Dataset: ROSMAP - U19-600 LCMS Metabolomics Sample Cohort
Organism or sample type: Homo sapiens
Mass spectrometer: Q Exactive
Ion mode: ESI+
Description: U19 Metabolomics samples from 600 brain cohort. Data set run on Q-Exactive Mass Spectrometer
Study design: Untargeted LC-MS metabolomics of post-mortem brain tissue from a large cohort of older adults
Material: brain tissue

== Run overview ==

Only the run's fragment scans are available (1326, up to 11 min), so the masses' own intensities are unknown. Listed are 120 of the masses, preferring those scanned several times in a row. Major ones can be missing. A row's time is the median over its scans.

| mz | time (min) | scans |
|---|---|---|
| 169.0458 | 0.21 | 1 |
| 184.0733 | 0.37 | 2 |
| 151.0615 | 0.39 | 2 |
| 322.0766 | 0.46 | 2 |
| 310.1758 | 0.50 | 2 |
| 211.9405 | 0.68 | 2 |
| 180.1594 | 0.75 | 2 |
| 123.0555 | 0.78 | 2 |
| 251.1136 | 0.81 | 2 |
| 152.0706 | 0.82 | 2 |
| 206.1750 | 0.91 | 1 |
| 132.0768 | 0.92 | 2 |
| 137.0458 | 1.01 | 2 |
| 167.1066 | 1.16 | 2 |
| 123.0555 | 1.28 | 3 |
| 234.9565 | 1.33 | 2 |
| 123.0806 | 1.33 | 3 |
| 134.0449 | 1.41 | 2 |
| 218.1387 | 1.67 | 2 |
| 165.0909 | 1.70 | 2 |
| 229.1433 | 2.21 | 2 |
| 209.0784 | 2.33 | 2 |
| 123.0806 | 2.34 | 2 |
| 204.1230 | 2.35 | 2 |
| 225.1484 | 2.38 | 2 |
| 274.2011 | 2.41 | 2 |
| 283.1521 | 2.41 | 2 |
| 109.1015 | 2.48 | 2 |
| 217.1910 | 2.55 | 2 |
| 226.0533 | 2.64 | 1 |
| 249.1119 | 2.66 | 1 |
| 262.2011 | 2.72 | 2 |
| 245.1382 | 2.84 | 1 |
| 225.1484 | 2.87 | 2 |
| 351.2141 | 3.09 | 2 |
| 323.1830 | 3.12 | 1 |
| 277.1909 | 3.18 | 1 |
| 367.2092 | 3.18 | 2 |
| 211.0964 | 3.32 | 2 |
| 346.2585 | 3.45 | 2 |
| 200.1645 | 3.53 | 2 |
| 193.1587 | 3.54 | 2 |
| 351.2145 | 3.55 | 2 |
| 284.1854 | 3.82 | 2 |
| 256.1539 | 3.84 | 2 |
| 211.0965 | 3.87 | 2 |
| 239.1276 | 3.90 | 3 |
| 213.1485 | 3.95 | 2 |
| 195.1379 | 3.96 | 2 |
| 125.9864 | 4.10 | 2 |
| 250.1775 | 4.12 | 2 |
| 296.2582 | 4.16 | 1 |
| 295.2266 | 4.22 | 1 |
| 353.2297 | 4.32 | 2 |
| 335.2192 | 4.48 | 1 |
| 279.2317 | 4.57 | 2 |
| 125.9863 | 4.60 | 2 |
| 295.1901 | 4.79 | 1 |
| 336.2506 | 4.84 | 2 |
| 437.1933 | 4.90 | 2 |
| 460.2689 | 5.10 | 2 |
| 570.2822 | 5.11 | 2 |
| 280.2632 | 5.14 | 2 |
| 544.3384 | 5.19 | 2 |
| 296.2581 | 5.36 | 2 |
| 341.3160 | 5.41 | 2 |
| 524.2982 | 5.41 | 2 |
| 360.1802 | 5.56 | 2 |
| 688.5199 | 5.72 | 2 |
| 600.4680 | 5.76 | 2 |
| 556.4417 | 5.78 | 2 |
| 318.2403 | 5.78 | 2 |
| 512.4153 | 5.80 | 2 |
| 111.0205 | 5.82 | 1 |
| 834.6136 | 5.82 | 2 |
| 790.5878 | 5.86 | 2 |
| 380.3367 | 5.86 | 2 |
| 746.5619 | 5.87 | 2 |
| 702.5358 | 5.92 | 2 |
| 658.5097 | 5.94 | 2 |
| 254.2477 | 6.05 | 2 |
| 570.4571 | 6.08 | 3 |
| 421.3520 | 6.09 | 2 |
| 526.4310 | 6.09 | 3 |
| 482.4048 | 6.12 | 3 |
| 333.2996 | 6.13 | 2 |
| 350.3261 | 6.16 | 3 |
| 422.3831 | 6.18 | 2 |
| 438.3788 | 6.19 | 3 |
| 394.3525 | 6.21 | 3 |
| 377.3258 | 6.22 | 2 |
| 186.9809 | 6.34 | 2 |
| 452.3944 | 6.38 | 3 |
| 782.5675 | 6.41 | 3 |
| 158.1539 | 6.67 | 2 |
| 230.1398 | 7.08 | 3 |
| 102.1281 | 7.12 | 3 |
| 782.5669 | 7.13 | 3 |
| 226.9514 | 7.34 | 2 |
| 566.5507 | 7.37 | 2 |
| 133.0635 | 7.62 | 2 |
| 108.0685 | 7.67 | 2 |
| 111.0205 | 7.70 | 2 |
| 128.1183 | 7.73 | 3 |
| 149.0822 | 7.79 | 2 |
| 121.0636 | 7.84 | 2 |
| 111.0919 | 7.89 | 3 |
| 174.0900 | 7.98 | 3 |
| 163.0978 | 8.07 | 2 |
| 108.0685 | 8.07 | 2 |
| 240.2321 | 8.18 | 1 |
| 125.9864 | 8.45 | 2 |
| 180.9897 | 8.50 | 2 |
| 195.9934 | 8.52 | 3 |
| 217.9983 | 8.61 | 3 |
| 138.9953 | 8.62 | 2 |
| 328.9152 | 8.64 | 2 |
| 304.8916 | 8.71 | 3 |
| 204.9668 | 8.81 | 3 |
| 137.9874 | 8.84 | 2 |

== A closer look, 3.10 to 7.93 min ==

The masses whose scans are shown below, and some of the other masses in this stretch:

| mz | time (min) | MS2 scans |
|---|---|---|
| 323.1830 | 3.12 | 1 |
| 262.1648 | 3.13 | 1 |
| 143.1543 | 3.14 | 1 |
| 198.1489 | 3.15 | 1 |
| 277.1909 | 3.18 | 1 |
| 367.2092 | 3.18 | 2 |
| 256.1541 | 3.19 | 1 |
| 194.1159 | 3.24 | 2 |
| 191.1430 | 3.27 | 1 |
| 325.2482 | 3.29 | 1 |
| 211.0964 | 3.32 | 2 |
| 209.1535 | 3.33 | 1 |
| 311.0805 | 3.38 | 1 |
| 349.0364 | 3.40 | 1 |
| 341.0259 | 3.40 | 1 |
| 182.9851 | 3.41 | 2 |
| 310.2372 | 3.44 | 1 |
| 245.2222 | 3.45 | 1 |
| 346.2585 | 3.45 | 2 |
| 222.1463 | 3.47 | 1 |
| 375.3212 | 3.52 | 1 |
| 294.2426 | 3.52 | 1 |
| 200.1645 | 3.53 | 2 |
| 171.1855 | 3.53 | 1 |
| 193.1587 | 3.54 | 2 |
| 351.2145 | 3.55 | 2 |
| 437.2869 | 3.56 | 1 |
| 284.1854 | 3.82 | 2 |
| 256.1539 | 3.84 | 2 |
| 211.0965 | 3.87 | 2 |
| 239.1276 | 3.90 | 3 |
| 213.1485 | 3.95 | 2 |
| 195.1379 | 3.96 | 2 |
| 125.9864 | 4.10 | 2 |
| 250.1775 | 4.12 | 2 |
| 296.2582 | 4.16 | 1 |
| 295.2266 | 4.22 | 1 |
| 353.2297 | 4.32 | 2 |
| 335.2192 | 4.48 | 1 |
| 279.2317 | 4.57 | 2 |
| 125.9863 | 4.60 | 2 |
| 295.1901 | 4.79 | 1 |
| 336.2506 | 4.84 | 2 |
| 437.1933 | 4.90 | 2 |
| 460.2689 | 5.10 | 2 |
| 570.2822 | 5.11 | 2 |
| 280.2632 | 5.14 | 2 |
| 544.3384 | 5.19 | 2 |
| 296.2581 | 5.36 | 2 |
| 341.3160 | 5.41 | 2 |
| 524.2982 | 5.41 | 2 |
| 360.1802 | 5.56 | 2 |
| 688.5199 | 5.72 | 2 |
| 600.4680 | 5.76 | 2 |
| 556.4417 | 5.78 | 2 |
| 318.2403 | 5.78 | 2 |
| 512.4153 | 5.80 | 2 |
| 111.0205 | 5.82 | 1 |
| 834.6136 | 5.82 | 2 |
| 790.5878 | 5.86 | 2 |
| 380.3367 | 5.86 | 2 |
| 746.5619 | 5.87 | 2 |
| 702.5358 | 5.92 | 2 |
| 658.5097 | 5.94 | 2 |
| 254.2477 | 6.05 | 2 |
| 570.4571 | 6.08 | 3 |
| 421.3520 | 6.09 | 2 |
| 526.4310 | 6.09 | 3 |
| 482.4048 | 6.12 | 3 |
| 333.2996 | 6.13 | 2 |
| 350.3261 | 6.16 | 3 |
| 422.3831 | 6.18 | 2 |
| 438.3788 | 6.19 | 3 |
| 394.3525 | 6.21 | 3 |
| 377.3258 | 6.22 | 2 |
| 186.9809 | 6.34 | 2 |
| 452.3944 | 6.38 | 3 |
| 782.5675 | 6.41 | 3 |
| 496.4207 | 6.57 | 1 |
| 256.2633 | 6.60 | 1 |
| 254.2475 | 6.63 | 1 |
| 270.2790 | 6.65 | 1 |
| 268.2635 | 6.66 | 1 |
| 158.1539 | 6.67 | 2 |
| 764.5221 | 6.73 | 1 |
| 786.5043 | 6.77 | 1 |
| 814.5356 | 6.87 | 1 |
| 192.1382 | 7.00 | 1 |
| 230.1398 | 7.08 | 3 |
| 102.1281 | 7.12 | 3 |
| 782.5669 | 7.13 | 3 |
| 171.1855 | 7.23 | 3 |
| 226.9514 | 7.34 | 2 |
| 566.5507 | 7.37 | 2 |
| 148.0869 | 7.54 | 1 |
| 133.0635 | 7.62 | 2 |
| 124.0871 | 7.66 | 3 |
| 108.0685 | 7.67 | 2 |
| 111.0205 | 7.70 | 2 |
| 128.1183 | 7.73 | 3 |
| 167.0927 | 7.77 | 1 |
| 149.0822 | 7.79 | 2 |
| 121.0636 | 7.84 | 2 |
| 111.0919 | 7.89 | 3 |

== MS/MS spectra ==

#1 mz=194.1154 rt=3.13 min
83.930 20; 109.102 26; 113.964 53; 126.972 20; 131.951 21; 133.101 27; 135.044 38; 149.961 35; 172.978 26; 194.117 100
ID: Likely inorganic or metal-containing ion. This scan alone may not settle the call. (p = 0.78)

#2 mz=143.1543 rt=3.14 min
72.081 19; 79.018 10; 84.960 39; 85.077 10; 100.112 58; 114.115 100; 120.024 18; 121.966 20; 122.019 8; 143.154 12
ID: Ion C8H19N2+, likely [M+H]+ of C8H18N2; structure open. (p = 0.74).
Assigned peaks:
72.081 C4H10N+ (loss of C4H9N)
85.077 C4H9N2+ (loss of C4H10)
100.112 C6H14N+ (loss of C2H5N)
143.154 C8H19N2+ (precursor)

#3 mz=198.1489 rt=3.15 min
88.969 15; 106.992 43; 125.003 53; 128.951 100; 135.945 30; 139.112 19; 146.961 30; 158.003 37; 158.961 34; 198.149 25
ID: Ion formula probably C11H20NO2+. This scan alone may not settle the call. Some main peaks are unassigned, so the spectrum may be mixed.

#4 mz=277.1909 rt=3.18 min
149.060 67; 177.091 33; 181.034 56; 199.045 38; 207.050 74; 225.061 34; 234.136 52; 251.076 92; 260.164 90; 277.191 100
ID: Ion formula probably C16H25N2O2+. Another ion of the same compound would help confirm this.

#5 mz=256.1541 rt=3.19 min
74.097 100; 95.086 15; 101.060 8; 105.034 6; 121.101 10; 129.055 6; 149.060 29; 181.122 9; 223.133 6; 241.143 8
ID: Ion formula probably C13H22NO4+. (p = 0.84). Class: Benzene and substituted derivatives.
Assigned peaks:
95.086 C7H11+
101.060 C5H9O2+
105.034 C7H5O+
121.101 C9H13+
129.055 C6H9O3+
181.122 C11H17O2+ (loss of C2H5NO2)

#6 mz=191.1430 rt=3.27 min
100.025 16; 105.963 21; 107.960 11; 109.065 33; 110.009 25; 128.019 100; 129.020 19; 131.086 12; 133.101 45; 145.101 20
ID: Composition C13H19O+; not identified further. This scan alone may not settle the call. Some main peaks are unassigned, so the spectrum may be mixed.

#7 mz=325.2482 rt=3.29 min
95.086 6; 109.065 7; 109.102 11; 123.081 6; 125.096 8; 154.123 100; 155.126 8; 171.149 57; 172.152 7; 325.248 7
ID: Ion C18H33N2O3+, likely [M+H]+ of C18H32N2O3; structure open. (p = 0.77).
Assigned peaks:
95.086 C7H11+
109.065 C7H9O+
109.102 C8H13+
123.081 C8H11O+
125.096 C8H13O+
154.123 C9H16NO+
171.149 C9H19N2O+
325.248 C18H33N2O3+ (precursor)

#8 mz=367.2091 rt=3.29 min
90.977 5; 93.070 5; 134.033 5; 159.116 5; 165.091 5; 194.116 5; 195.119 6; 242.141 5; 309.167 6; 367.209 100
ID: Ion formula probably C18H32NaO6+. This scan alone may not settle the call.

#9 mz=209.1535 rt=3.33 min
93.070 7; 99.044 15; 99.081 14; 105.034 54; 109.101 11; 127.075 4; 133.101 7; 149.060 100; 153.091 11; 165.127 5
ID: Ion C13H21O2+, likely [M+H]+ of C13H20O2; structure open. (p = 0.88).
Assigned peaks:
93.070 C7H9+
99.044 C5H7O2+
99.081 C6H11O+
105.034 C7H5O+
109.101 C8H13+
127.075 C7H11O2+ (loss of C6H10)
133.101 C10H13+ (loss of C3H8O2)
153.091 C9H13O2+ (loss of C4H8)
165.127 C11H17O+ (loss of C2H4O)

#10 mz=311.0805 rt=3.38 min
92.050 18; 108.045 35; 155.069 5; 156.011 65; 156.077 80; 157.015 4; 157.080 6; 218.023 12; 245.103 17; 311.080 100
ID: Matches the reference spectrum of Sulfadimethoxine. Formula C12H14N4O4S, ion [M+H]+, structure COc1cc(NS(=O)(=O)c2ccc(N)cc2)nc(OC)n1. The spectrum does not separate it from Sulfadoxine (COc1ncnc(NS(=O)(=O)c2ccc(N)cc2)c1OC). Compound class: Benzene and substituted derivatives.
Assigned peaks:
92.050 C6H6N+
108.045 C6H6NO+
156.011 C6H6NO2S+
156.077 C6H10N3O2+
218.023 C6H8N3O4S+ (loss of C6H7N)
245.103 C12H13N4O2+ (loss of H2O2S)
311.080 C12H15N4O4S+ (precursor)

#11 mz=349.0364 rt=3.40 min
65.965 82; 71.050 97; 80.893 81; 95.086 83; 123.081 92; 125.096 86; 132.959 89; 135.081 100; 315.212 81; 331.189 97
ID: Elutes with scan 10, and the two masses fit one molecule, C12H14N4O4S, as [M+H]+ there and [M+K]+ here. So this ion is probably C12H14KN4O4S+.

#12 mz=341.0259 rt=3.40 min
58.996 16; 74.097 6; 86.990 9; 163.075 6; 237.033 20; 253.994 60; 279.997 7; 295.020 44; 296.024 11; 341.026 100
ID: Ion C13H13N2O5S2+, likely [M+H]+ of C13H12N2O5S2; structure open. (p = 0.84). Class: Carboxylic acids and derivatives.
Assigned peaks:
58.996 C2H3S+
86.990 C3H3OS+
163.075 C10H11O2+
237.033 C10H9N2O3S+
253.994 C10H8NO3S2+ (loss of C3H5NO2)
279.997 C11H8N2O3S2+•
341.026 C13H13N2O5S2+ (precursor)

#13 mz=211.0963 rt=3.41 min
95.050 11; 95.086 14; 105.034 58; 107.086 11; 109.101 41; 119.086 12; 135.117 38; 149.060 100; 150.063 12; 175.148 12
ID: [M+H]+ of C11H14O4; best candidate, uncertain: 2-(2-Hydroxyethoxy)ethyl benzoate, O=C(OCCOCCO)c1ccccc1. (p = 0.65). Class: Benzene and substituted derivatives.
Assigned peaks:
95.050 C6H7O+
95.086 C7H11+
105.034 C7H5O+
107.086 C8H11+
109.101 C8H13+
119.086 C9H11+ (loss of C2H4O4)
149.060 C9H9O2+ (loss of C2H6O2)
Possible structures for C11H14O4 [M+H]+ (probability):
2-(2-Hydroxyethoxy)ethyl benzoate, O=C(OCCOCCO)c1ccccc1 0.65
something else 0.35

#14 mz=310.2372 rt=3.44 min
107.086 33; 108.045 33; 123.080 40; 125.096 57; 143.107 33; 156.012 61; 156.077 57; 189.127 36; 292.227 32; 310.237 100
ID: Composition C18H32NO3+; not identified further. (p = 0.99).
Assigned peaks:
107.086 C8H11+
108.045 C6H6NO+
123.080 C8H11O+
125.096 C8H13O+
143.107 C8H15O2+
292.227 C18H30NO2+ (loss of H2O)
310.237 C18H32NO3+ (precursor)

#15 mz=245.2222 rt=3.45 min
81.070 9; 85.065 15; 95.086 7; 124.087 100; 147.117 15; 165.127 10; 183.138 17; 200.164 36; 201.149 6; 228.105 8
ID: Mass differences fit C2H7N to 200.164. By mass alone: 85.065 C5H9O+. No formula scored well. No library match.

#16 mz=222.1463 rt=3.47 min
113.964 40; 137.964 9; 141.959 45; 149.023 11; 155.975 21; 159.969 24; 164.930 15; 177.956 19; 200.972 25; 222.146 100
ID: Composition C11H21NNaO2+; not identified further. Another ion of the same compound would help confirm this. Some main peaks are unassigned, so the spectrum may be mixed.

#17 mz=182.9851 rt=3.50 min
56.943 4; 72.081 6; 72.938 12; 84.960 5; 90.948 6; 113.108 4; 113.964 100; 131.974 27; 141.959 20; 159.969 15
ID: Likely inorganic or metal-containing ion. (p = 0.80)

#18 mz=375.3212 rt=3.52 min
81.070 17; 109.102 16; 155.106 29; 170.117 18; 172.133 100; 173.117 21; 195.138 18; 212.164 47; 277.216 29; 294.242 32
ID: By mass alone: 173.117 C9H17O3+, 172.133 C9H18NO2+, 170.117 C9H16NO2+, 109.102 C8H13+, 81.070 C6H9+. No formula scored well. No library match.

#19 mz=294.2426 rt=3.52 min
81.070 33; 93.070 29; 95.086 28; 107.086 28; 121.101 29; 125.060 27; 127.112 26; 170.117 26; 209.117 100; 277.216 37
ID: Composition C18H32NO2+; not identified further. (p = 0.97).
Assigned peaks:
81.070 C6H9+
93.070 C7H9+
95.086 C7H11+
107.086 C8H11+
121.101 C9H13+
125.060 C7H9O2+
127.112 C8H15O+
170.117 C9H16NO2+
277.216 C18H29O2+ (loss of NH3)

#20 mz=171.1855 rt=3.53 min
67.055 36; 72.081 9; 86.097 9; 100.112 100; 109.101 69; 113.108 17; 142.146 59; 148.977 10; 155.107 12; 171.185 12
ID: Ion C10H23N2+, likely [M+H]+ of C10H22N2; structure open. (p = 0.84).
Assigned peaks:
67.055 C5H7+
72.081 C4H10N+ (loss of C6H13N)
86.097 C5H12N+ (loss of C5H11N)
100.112 C6H14N+ (loss of C4H9N)
113.108 C6H13N2+ (loss of C4H10)
171.185 C10H23N2+ (precursor)

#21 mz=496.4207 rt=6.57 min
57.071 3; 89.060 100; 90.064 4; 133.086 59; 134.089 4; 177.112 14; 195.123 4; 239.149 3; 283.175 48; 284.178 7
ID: Ion C26H58NO7+, likely [M+NH4]+ of C26H54O7; structure open. (p = 0.91). Class: Organooxygen compounds.
Assigned peaks:
195.123 C8H19O5+
283.175 C12H27O7+

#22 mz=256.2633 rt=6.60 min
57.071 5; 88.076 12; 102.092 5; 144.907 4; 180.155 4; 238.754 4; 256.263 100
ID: Ion C16H34NO+, likely [M+H]+ of C16H33NO; structure open. (p = 0.94).
Assigned peaks:
57.071 C4H9+
88.076 C4H10NO+
102.092 C5H12NO+
256.263 C16H34NO+ (precursor)
Possible structures for C16H33NO [M+H]+ (probability):
Palmitamide, CCCCCCCCCCCCCCCC(N)=O 0.42
4-Dodecylmorpholine, CCCCCCCCCCCCN1CCOCC1 0.04
something else 0.54

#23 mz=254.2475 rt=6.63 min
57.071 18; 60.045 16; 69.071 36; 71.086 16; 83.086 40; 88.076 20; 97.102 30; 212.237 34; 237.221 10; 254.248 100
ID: Composition C16H32NO+; not identified further. (p = 1.00).
Assigned peaks:
57.071 C4H9+
60.045 C2H6NO+
69.071 C5H9+
71.086 C5H11+
83.086 C6H11+
88.076 C4H10NO+
97.102 C7H13+
212.237 C14H30N+ (loss of C2H2O)
237.221 C16H29O+ (loss of NH3)
254.248 C16H32NO+ (precursor)
Possible structures (probability):
N-[(Z)-tetradec-9-enyl]acetamide, CCCCC=CCCCCCCCCNC(C)=O as [M+H]+ 0.12
N-(3-hydroxytetradecan-2-yl)acetamide, CCCCCCCCCCCC(O)C(C)NC(C)=O as [M+H-H2O]+ 0.07
something else 0.81

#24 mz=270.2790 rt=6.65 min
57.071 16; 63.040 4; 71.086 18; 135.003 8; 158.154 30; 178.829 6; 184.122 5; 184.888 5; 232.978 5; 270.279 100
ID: Ion C17H36NO+, likely [M+H]+ of C17H35NO; structure open. (p = 0.95).
Assigned peaks:
57.071 C4H9+
71.086 C5H11+
158.154 C9H20NO+
270.279 C17H36NO+ (precursor)
Possible structures for C17H35NO [M+H]+ (probability):
N-octylnonanamide, CCCCCCCCNC(=O)CCCCCCCC 0.14
N,N-bis(2-ethylhexyl)formamide, CCCCC(CC)CN(C=O)CC(CC)CCCC 0.12
N,N-dioctylformamide, CCCCCCCCN(C=O)CCCCCCCC 0.04
7-methyl-N-octyloctanamide, CCCCCCCCNC(=O)CCCCCC(C)C 0.04
something else 0.66

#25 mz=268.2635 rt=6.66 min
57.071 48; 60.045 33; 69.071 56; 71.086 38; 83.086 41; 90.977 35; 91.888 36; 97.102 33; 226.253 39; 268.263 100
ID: Composition C17H34NO+; not identified further. (p = 1.00).
Assigned peaks:
57.071 C4H9+
60.045 C2H6NO+
69.071 C5H9+
71.086 C5H11+
83.086 C6H11+
97.102 C7H13+
226.253 C15H32N+ (loss of C2H2O)
268.263 C17H34NO+ (precursor)

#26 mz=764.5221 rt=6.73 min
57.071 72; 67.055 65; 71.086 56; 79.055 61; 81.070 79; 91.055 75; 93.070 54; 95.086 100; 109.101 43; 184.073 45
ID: Composition C43H75NO8P+; not identified further. (p = 1.00). Class: Glycerophospholipids.
Assigned peaks:
57.071 C4H9+
67.055 C5H7+
71.086 C5H11+
79.055 C6H7+
81.070 C6H9+
91.055 C7H7+
93.070 C7H9+
95.086 C7H11+
109.101 C8H13+
184.073 C5H15NO4P+

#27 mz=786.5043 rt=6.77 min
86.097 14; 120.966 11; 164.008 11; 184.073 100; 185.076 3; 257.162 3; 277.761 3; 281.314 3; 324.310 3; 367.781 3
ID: Composition C43H74NNaO8P+; not identified further. (p = 0.98). Class: Glycerophospholipids. Another ion of the same compound would help confirm this.
Assigned peaks:
86.097 C5H12N+
164.008 C2H8NNaO4P+

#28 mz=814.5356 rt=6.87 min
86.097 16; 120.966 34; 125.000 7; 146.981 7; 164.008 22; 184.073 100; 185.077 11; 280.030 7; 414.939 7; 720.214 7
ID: Composition C45H78NNaO8P+; not identified further. (p = 0.97). Class: Glycerophospholipids. Another ion of the same compound would help confirm this.
Assigned peaks:
86.097 C5H12N+
146.981 C2H5NaO4P+
164.008 C2H8NNaO4P+

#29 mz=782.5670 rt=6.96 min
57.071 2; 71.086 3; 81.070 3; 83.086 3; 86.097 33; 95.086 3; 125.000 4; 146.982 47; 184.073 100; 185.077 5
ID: Composition C42H82NNaO8P+; not identified further. (p = 0.95). Class: Glycerophospholipids.
Assigned peaks:
86.097 C5H12N+
146.982 C2H5NaO4P+

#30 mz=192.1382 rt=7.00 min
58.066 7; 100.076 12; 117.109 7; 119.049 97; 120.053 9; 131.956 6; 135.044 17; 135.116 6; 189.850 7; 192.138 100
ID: DEET, CCN(CC)C(=O)c1cccc(C)c1; C12H17NO, [M+H]+. No standard was run. (p = 0.90). Class: Benzene and substituted derivatives.
Assigned peaks:
58.066 C3H8N+
100.076 C5H10NO+ from *C(=O)N(CC)CC
119.049 C8H7O+ from *C(=O)c1cccc(C)c1
135.116 C10H15+ (loss of C2H3NO)
192.138 C12H18NO+ (precursor)
Possible structures for C12H17NO [M+H]+ (probability):
DEET, CCN(CC)C(=O)c1cccc(C)c1 0.90
N,N-diethyl-4-methylbenzamide, CCN(CC)C(=O)c1ccc(C)cc1 0.03
something else 0.07

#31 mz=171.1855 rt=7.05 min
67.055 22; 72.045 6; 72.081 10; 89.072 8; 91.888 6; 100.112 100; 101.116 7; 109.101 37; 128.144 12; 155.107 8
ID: Ion C10H23N2+, likely [M+H]+ of C10H22N2; structure open. (p = 0.91).
Assigned peaks:
67.055 C5H7+
72.081 C4H10N+ (loss of C6H13N)
100.112 C6H14N+ (loss of C4H9N)
128.144 C8H18N+ (loss of C2H5N)

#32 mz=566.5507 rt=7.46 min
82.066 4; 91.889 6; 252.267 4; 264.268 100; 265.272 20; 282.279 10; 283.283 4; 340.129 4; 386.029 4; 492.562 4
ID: Cer 18:1;O2/18:0, C36H71NO3, [M+H]+; ceramide by its class-specific fragments.
Assigned peaks:
264.268 C18H34N+
282.279 C18H36NO+

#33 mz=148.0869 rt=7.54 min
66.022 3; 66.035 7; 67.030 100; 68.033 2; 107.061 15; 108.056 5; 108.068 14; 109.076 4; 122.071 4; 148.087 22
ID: Composition C8H10N3+; not identified further. (p = 1.00).
Assigned peaks:
66.035 C4H4N+ (loss of C4H6N2)
67.030 C3H3N2+ (loss of C5H7N)
107.061 C6H7N2+ (loss of C2H3N)
108.056 C5H6N3+ (loss of C3H4)
108.068 C6H8N2+•
122.071 C6H8N3+ (loss of C2H2)
148.087 C8H10N3+ (precursor)
Possible structures for C8H9N3 [M+H]+ (probability):
5,7-dimethylimidazo[1,2-a]pyrimidine, Cc1cc(C)n2ccnc2n1 0.19
something else 0.81

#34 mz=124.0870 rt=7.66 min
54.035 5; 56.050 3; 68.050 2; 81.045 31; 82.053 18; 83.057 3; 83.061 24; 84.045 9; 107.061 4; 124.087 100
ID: Composition C6H10N3+; not identified further. (p = 1.00).
Assigned peaks:
54.035 C3H4N+ (loss of C3H6N2)
56.050 C3H6N+ (loss of C3H4N2)
68.050 C4H6N+ (loss of C2H4N2)
81.045 C4H5N2+ (loss of C2H5N)
83.061 C4H7N2+ (loss of C2H3N)
107.061 C6H7N2+ (loss of NH3)
124.087 C6H10N3+ (precursor)

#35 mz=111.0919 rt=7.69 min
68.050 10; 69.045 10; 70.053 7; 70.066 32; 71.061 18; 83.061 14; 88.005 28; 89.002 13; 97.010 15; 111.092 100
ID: Composition C6H11N2+; not identified further. (p = 1.00).
Assigned peaks:
68.050 C4H6N+ (loss of C2H5N)
69.045 C3H5N2+ (loss of C3H6)
70.066 C4H8N+ (loss of C2H3N)
71.061 C3H7N2+ (loss of C3H4)
83.061 C4H7N2+ (loss of C2H4)
111.092 C6H11N2+ (precursor)

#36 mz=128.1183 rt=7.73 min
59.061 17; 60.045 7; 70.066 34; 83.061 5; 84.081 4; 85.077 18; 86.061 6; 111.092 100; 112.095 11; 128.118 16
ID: Composition C6H14N3+; not identified further. (p = 1.00).
Assigned peaks:
59.061 C2H7N2+ (loss of C4H7N)
70.066 C4H8N+ (loss of C2H6N2)
83.061 C4H7N2+ (loss of C2H7N)
84.081 C5H10N+ (loss of CH4N2)
85.077 C4H9N2+ (loss of C2H5N)
111.092 C6H11N2+ (loss of NH3)
128.118 C6H14N3+ (precursor)
Possible structures for C6H13N3 [M+H]+ (probability):
2-(2-methyl-4,5-dihydroimidazol-1-yl)ethanamine, CC1=NCCN1CCN 0.10
something else 0.90

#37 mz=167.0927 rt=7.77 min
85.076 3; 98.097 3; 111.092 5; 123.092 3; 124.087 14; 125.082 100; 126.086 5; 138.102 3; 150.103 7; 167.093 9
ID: Ion C7H11N4O+, likely [M+H]+ of C7H10N4O; structure open. (p = 0.93). Class: Organonitrogen compounds.
Assigned peaks:
111.092 C6H11N2+ (loss of CN2O)
124.087 C6H10N3+ (loss of HNCO)
125.082 C5H9N4+ (loss of C2H2O)
167.093 C7H11N4O+ (precursor)
Possible structures for C7H10N4O [M+H]+ (probability):
CC(=O)Nc1nc(C)nc(C)n1 (in silico) 0.06
CC(=O)Nc1nnc(C)c(C)n1 (in silico) 0.05
N-[6-(methylamino)pyrimidin-4-yl]acetamide, CNc1cc(NC(C)=O)ncn1 0.04
something else 0.85

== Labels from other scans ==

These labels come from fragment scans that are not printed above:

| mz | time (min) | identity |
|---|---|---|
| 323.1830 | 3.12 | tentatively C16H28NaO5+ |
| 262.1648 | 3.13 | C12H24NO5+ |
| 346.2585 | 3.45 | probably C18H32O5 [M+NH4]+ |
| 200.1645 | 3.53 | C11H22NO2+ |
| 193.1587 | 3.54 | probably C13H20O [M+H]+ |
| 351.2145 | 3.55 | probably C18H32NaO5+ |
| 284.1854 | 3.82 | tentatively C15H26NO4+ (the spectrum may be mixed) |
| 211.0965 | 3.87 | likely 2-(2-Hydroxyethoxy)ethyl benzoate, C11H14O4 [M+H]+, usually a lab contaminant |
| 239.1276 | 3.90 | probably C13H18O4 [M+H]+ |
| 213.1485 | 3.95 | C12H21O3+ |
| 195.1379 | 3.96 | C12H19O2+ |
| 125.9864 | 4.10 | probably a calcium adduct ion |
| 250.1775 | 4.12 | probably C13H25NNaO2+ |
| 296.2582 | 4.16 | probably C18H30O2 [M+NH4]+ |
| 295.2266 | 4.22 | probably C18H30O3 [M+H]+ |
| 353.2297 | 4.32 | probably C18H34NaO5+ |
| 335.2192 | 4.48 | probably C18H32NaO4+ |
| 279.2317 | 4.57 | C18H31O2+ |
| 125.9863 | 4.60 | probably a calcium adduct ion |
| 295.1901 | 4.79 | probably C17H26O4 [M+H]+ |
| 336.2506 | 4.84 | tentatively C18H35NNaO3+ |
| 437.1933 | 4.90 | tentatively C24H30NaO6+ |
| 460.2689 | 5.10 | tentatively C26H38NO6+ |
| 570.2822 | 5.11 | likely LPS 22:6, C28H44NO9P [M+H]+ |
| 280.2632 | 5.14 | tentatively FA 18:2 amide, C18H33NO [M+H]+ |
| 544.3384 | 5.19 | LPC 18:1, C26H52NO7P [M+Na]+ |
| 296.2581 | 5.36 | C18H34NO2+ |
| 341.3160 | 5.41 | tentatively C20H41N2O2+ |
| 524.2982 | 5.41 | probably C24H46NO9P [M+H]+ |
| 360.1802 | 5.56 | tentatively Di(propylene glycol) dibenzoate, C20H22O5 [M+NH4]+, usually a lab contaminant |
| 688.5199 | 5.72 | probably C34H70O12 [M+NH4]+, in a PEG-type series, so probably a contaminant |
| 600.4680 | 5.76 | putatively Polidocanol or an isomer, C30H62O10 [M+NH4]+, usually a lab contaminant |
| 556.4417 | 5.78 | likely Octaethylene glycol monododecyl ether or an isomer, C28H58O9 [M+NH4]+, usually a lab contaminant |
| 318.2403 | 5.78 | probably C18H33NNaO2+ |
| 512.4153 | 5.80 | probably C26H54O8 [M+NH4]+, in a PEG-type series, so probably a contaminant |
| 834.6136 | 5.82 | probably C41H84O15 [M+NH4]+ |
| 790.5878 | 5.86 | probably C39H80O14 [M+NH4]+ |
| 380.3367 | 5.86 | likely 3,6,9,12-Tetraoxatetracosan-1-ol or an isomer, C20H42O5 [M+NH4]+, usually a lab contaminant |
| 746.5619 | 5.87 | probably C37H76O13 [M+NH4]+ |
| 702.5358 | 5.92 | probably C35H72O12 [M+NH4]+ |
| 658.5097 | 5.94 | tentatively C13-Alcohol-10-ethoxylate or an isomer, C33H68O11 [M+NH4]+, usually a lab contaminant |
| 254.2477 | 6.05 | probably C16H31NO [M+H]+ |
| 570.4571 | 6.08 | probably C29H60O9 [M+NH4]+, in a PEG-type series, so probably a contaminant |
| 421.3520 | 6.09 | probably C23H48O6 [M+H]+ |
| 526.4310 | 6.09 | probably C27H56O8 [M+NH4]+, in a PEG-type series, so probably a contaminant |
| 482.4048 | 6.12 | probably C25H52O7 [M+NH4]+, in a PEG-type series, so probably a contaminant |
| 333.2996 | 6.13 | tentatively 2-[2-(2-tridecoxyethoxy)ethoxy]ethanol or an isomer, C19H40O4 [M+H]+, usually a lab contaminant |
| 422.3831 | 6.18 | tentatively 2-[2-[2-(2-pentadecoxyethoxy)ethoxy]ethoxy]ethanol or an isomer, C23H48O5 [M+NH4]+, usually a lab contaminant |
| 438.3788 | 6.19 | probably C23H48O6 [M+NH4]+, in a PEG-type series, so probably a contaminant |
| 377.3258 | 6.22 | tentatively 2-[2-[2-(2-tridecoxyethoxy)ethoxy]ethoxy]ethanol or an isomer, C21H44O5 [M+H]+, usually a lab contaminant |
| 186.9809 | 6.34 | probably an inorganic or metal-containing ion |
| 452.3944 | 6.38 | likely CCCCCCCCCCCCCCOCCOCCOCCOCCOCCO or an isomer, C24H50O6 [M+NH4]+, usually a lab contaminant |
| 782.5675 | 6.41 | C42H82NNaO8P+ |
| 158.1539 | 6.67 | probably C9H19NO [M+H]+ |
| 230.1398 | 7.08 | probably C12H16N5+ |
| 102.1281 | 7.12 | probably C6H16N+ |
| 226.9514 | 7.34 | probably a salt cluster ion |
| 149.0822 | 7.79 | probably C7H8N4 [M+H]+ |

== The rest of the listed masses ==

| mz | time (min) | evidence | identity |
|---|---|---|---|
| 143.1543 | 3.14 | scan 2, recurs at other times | probably C8H18N2 [M+H]+ (perhaps background, or a peak's tail) |
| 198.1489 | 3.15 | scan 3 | tentatively C11H20NO2+ (the spectrum may be mixed) |
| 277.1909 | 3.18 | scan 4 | tentatively C16H25N2O2+ |
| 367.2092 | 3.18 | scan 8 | tentatively C18H32NaO6+ |
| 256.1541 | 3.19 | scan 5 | tentatively C13H22NO4+ |
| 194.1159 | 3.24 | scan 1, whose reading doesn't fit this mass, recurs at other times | unlabelled (perhaps background, or a peak's tail) |
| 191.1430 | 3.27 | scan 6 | probably C13H19O+ (the spectrum may be mixed) |
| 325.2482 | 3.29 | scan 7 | probably C18H32N2O3 [M+H]+ |
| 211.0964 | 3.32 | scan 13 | tentatively 2-(2-Hydroxyethoxy)ethyl benzoate, C11H14O4 [M+H]+, usually a lab contaminant |
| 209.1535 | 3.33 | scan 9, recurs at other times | probably C13H20O2 [M+H]+ (perhaps background, or a peak's tail) |
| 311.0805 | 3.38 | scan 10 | putatively Sulfadimethoxine or an isomer, C12H14N4O4S [M+H]+, often an added standard |
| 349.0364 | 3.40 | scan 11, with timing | probably [M+K]+ of the molecule that gives 311.0805 (putatively Sulfadimethoxine or an isomer), often an added standard |
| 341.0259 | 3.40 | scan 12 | probably C13H12N2O5S2 [M+H]+ |
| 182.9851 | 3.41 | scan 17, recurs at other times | probably an inorganic or metal-containing ion (perhaps background, or a peak's tail) |
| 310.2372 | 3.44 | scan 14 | C18H32NO3+ |
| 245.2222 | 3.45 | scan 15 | unlabelled |
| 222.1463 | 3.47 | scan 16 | probably C11H21NNaO2+ (the spectrum may be mixed) |
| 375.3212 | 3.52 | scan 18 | unlabelled |
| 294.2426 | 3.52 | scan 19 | C18H32NO2+ |
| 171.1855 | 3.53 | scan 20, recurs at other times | probably C10H22N2 [M+H]+ (perhaps background, or a peak's tail) |
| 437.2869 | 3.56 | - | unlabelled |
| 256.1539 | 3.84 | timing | probably [M+NH4]+ of the molecule that gives 239.1276 (C13H18O4) |
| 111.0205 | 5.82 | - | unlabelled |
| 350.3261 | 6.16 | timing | probably [M+NH4]+ of the molecule that gives 333.2996 (tentatively 2-[2-(2-tridecoxyethoxy)ethoxy]ethanol or an isomer), usually a lab contaminant |
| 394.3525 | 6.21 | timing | probably [M+NH4]+ of the molecule that gives 377.3258 (C21H44O5), usually a lab contaminant |
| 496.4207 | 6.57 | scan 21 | probably C26H54O7 [M+NH4]+, in a PEG-type series, so probably a contaminant |
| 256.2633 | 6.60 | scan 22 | probably C16H33NO [M+H]+ |
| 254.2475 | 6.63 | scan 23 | C16H32NO+ |
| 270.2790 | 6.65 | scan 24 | probably C17H35NO [M+H]+ |
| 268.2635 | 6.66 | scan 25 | C17H34NO+ |
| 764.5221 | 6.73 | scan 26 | C43H75NO8P+ |
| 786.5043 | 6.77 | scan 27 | probably C43H74NNaO8P+ |
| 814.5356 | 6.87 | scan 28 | probably C45H78NNaO8P+ |
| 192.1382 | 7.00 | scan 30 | DEET, C12H17NO [M+H]+ |
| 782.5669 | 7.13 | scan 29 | C42H82NNaO8P+ |
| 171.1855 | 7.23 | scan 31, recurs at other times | probably C10H22N2 [M+H]+ (perhaps background, or a peak's tail) |
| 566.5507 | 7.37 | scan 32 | Cer 18:1;O2/18:0, C36H71NO3 [M+H]+ |
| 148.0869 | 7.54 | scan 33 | C8H10N3+ |
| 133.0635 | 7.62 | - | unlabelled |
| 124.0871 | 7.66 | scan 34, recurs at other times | C6H10N3+ (perhaps background, or a peak's tail) |
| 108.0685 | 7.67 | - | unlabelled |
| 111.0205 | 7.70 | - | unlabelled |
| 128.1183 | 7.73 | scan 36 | C6H14N3+ |
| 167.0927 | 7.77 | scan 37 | probably C7H10N4O [M+H]+ |
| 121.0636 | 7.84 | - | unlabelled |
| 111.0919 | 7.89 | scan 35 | C6H11N2+ |

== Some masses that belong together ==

- At 3.38 min, 2 masses probably come from one molecule, putatively Sulfadimethoxine or an isomer (C12H14N4O4S), often an added standard: 311.0805 [M+H]+ and 349.0364 [M+K]+.
- At 3.90 min, 2 masses probably come from one molecule, C13H18O4: 239.1276 [M+H]+ and 256.1539 [M+NH4]+.
- At 6.13 min, 2 masses probably come from one molecule, tentatively 2-[2-(2-tridecoxyethoxy)ethoxy]ethanol or an isomer (C19H40O4), usually a lab contaminant: 333.2996 [M+H]+ and 350.3261 [M+NH4]+.
- At 6.22 min, 2 masses probably come from one molecule, tentatively 2-[2-[2-(2-tridecoxyethoxy)ethoxy]ethoxy]ethanol or an isomer (C21H44O5), usually a lab contaminant: 377.3258 [M+H]+ and 394.3525 [M+NH4]+.